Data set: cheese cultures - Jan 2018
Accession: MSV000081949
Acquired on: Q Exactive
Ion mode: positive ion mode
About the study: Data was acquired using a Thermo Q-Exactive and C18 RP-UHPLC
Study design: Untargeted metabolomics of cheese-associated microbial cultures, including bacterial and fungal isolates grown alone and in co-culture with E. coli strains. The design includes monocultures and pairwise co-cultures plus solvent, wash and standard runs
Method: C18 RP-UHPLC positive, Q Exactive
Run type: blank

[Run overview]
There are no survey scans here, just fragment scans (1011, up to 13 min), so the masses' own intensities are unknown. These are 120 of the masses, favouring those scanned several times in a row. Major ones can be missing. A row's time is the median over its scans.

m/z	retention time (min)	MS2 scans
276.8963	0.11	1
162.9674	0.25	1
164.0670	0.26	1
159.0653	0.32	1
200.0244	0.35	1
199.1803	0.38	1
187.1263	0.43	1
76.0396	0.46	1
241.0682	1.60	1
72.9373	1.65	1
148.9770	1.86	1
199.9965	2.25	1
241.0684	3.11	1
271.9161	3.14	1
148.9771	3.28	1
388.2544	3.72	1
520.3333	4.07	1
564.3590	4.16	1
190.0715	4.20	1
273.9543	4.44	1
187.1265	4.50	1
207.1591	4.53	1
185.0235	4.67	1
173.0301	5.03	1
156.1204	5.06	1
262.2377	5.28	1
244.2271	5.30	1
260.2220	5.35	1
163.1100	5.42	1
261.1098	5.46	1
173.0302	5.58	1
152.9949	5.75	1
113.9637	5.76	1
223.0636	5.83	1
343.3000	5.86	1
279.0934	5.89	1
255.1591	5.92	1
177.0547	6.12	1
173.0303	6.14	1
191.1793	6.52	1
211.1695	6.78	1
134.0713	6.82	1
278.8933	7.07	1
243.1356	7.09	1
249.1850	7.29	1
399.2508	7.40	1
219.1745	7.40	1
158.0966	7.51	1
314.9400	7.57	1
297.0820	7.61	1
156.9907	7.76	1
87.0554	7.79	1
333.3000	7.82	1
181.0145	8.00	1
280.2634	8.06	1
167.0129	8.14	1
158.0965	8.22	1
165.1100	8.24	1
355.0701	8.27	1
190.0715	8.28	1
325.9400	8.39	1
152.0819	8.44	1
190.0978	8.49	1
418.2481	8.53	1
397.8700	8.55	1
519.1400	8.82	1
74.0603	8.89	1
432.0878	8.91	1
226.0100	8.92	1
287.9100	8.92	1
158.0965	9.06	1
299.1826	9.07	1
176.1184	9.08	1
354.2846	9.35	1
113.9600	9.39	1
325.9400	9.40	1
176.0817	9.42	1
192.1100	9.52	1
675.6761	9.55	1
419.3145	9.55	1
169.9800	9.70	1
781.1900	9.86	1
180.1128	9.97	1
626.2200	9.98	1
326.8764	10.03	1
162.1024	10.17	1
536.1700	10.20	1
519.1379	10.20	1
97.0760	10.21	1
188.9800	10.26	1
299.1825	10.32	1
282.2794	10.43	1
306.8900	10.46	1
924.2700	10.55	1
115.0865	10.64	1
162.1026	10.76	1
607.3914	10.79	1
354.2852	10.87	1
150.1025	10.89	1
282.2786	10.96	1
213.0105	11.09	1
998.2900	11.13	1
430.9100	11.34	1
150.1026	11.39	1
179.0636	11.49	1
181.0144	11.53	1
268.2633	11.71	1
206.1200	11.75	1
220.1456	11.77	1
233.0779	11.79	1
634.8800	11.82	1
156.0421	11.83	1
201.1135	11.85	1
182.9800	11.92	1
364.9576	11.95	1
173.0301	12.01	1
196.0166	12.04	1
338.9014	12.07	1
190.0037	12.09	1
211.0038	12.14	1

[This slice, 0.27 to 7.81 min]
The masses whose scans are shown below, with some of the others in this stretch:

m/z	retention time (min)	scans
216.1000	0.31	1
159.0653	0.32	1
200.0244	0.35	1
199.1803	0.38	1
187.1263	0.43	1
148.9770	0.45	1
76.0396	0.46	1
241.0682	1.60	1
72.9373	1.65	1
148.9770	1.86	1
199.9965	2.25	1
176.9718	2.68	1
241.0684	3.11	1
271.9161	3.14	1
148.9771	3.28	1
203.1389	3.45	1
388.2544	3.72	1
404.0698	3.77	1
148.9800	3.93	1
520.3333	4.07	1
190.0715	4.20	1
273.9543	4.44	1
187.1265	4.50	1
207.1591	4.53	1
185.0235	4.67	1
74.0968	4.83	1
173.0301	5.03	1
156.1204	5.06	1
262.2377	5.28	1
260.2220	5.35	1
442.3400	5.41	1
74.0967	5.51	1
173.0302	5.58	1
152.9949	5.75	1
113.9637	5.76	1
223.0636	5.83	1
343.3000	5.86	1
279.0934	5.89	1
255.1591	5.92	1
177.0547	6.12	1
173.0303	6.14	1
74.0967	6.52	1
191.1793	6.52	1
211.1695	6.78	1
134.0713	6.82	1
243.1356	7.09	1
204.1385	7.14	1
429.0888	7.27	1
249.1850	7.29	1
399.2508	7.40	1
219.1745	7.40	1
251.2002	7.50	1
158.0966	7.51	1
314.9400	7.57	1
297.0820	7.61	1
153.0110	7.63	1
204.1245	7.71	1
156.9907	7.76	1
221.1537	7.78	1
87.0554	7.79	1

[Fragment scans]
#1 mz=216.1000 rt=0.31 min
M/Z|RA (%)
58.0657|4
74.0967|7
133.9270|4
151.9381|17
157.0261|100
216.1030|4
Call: Ion formula probably C11H15NNaO2+. This ion alone may not settle the call. Estimated probability 0.63.
Peaks: m/z 157.0261 C8H6NaO2+ loss of C3H9N; m/z 74.0967 C4H12N+; m/z 58.0657 C3H8N+

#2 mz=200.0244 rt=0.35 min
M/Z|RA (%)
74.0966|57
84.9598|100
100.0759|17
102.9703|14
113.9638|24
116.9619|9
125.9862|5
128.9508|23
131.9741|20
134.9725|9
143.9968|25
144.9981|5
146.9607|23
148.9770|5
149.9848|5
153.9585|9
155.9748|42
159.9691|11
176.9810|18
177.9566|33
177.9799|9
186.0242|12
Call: Reads as inorganic or metal-containing ion. Estimated probability 0.80.

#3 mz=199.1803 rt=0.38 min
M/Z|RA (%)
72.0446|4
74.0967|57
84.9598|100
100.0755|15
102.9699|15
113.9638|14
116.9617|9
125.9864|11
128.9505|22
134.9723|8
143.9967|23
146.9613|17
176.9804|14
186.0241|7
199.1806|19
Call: Composition C11H23N2O+; not identified further. A better scan would help confirm this. Much of the strong signal is not assigned to this ion.

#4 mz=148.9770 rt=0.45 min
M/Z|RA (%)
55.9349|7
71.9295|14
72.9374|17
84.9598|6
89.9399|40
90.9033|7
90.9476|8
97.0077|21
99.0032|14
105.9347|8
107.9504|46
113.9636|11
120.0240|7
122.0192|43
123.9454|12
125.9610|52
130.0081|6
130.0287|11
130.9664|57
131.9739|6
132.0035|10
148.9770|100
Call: Reads as inorganic or metal-containing ion. Estimated probability 0.80.

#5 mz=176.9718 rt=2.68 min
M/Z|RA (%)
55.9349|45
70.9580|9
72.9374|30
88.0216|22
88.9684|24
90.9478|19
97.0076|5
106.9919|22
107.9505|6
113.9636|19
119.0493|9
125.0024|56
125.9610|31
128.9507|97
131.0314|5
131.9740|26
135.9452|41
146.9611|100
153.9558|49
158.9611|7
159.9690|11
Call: Reads as inorganic or metal-containing ion. Estimated probability 0.80.

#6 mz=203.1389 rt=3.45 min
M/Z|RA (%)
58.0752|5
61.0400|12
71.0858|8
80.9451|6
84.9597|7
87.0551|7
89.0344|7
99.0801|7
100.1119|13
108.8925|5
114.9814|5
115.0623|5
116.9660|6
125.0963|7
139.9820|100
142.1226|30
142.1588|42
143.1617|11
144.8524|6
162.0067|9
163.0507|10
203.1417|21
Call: Ion formula probably C9H19N2O3+. The call may need more than this one scan. Much of the strong signal is not assigned to this ion.

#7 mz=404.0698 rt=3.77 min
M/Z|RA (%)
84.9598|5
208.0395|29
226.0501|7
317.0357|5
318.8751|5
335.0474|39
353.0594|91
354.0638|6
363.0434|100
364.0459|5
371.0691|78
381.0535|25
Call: Candidate ion formulas, none certain: C24H15KNO3+, score 0.10.

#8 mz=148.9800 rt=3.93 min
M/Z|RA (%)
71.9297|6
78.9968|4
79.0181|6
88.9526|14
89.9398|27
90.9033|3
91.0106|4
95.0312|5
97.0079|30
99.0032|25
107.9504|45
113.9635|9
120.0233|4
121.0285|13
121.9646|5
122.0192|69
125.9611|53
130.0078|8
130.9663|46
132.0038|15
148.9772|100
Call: Reads as inorganic or metal-containing ion. Estimated probability 0.80.

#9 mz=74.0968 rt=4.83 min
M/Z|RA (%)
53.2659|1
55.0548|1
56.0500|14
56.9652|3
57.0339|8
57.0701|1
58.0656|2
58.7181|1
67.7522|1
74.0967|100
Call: Ion C4H12N+, likely [M+H]+ of C4H11N; structure open.

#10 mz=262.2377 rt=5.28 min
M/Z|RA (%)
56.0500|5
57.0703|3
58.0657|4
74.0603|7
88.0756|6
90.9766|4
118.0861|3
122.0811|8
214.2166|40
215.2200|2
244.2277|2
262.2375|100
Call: Tentatively N,N-bis(2-hydroxyethyl)decan-1-amine oxide, CCCCCCCCCC[N+]([O-])(CCO)CCO or a related isomer (C14H31NO3, [M+H]+). Estimated probability 0.64.
Peaks: m/z 262.2375 precursor; m/z 244.2277 C14H30NO2+ loss of H2O; m/z 214.2166 C13H28NO+ loss of CH4O2; m/z 122.0811 C4H12NO3+; m/z 118.0861 C5H12NO2+; m/z 88.0756 C4H10NO+; m/z 74.0603 C3H8NO+; m/z 58.0657 C3H8N+; m/z 57.0703 C4H9+; m/z 56.0500 C3H6N+

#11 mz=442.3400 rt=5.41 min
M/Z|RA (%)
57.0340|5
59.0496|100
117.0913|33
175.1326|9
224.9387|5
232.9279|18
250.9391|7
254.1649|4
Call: [M+NH4]+ of C21H44O8, probably PPG (7), CC(O)COC(C)COC(C)COC(C)COC(C)COC(C)COC(C)CO. Estimated probability 0.82.
Peaks: m/z 175.1326 C9H19O3+; m/z 117.0913 C6H13O2+; m/z 59.0496 C3H7O+; m/z 57.0340 C3H5O+
Possible structures for C21H44O8 [M+NH4]+ (probability): PPG (7), CC(O)COC(C)COC(C)COC(C)COC(C)COC(C)COC(C)CO 82%; CC(O)COCC(C)OCC(C)OCC(C)OCC(C)OCC(C)OCC(C)O 3%; none of these 15%

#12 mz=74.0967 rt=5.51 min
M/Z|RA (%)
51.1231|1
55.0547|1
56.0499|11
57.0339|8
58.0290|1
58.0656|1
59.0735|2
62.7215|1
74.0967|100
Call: Ion C4H12N+, likely [M+H]+ of C4H11N; structure open.

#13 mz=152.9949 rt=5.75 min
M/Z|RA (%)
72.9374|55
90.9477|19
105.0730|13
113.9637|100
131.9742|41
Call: Reads as inorganic or metal-containing ion. Estimated probability 0.80.

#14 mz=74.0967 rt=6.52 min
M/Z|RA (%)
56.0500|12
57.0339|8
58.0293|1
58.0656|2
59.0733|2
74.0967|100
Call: Ion C4H12N+, likely [M+H]+ of C4H11N; structure open.

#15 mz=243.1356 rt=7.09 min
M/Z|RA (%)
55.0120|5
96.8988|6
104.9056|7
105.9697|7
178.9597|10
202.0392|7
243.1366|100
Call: Ion formula probably C14H20NaO2+. This ion alone may not settle the call.

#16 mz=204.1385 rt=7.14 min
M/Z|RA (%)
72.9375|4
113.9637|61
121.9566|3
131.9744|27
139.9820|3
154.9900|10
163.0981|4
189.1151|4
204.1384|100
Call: Ion formula probably C13H18NO+. The call may need more than this one scan.

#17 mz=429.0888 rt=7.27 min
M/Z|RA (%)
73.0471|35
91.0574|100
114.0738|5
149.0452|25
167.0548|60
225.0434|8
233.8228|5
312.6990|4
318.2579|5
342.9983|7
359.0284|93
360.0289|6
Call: Reads as siloxane background ion. Estimated probability 0.95.

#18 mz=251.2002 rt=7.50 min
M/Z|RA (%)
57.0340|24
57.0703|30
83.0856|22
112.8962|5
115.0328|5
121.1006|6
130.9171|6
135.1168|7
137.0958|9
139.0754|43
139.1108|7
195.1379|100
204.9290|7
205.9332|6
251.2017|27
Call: Ion C16H27O2+, likely [M+H]+ of C16H26O2; structure open. Estimated probability 0.88.
Peaks: m/z 251.2017 precursor; m/z 195.1379 C12H19O2+ loss of C4H8; m/z 139.1108 C9H15O+; m/z 139.0754 C8H11O2+; m/z 137.0958 C9H13O+; m/z 135.1168 C10H15+; m/z 121.1006 C9H13+; m/z 83.0856 C6H11+; m/z 57.0703 C4H9+; m/z 57.0340 C3H5O+
Possible structures for C16H26O2 [M+H]+ (probability): 2,6-ditert-butyl-4-methoxy-4-methylcyclohexa-2,5-dien-1-one, COC1(C)C=C(C(C)(C)C)C(=O)C(C(C)(C)C)=C1 10%; 1,4-ditert-butyl-2,5-dimethoxybenzene, COc1cc(C(C)(C)C)c(OC)cc1C(C)(C)C 6%; none of these 84%

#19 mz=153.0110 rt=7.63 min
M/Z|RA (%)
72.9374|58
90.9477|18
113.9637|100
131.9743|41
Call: Reads as inorganic or metal-containing ion. Estimated probability 0.80.

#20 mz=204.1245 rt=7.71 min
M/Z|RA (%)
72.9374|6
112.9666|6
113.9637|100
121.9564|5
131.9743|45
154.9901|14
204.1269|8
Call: Ion formula probably C10H14N5+. The call may need more than this one scan. Much of the strong signal is not assigned to this ion.

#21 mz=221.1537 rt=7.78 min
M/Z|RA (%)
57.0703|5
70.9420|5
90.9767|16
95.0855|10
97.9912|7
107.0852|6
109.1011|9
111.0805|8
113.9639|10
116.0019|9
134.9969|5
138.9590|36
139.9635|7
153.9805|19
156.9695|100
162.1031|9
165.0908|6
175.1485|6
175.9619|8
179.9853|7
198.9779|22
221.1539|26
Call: Ion formula probably C14H21O2+. Much of the strong signal is not assigned to this ion.

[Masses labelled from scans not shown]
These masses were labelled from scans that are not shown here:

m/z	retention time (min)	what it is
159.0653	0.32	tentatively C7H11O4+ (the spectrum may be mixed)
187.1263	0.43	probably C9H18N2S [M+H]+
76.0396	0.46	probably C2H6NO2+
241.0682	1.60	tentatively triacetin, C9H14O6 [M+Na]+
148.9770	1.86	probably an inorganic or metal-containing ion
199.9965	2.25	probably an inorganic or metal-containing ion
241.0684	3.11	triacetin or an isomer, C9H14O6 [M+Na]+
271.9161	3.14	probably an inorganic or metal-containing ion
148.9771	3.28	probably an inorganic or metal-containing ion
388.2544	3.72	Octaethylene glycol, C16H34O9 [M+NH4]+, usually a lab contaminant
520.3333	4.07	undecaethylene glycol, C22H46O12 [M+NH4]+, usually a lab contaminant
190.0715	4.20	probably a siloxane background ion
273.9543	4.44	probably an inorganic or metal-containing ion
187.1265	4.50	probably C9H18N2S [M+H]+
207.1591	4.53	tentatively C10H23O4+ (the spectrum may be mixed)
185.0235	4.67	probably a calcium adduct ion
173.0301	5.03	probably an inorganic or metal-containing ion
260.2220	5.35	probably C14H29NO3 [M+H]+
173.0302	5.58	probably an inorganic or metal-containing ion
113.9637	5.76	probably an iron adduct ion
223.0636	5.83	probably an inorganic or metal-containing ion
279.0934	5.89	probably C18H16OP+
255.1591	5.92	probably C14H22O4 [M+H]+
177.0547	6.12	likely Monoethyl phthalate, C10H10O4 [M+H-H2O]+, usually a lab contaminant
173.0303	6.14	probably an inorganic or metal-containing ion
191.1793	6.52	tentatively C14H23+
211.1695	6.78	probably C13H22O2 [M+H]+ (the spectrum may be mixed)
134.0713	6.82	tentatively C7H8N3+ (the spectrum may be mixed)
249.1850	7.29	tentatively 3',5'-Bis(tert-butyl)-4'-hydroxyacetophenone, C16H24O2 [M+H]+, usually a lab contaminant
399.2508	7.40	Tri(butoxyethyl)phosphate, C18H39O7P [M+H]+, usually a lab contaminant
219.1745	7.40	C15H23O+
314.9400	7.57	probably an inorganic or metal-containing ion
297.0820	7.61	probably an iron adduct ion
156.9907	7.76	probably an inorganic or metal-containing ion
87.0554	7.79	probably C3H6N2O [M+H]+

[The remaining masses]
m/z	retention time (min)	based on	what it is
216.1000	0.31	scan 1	tentatively C11H15NNaO2+
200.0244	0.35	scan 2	probably an inorganic or metal-containing ion
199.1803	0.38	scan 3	probably C11H23N2O+ (the spectrum may be mixed)
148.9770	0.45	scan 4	probably an inorganic or metal-containing ion
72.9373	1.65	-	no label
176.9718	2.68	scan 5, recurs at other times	probably an inorganic or metal-containing ion (perhaps background, or a peak's tail)
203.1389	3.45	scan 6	tentatively C9H19N2O3+ (the spectrum may be mixed)
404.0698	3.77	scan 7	no label
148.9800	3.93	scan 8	probably an inorganic or metal-containing ion
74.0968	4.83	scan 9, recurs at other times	probably C4H11N [M+H]+ (perhaps background, or a peak's tail)
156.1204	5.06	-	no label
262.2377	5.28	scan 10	tentatively N,N-bis(2-hydroxyethyl)decan-1-amine oxide or an isomer, C14H31NO3 [M+H]+, usually a lab contaminant
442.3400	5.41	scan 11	likely PPG (7), C21H44O8 [M+NH4]+, usually a lab contaminant
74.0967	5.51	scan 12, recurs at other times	probably C4H11N [M+H]+ (perhaps background, or a peak's tail)
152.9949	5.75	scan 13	probably an inorganic or metal-containing ion
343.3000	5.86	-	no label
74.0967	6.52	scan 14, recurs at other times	probably C4H11N [M+H]+ (perhaps background, or a peak's tail)
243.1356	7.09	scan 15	tentatively C14H20NaO2+
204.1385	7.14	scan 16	tentatively C13H18NO+
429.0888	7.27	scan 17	probably a siloxane background ion
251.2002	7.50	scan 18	probably C16H26O2 [M+H]+
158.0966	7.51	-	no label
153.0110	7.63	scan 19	probably an inorganic or metal-containing ion
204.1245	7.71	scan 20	tentatively C10H14N5+ (the spectrum may be mixed)
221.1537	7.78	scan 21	tentatively C14H21O2+ (the spectrum may be mixed)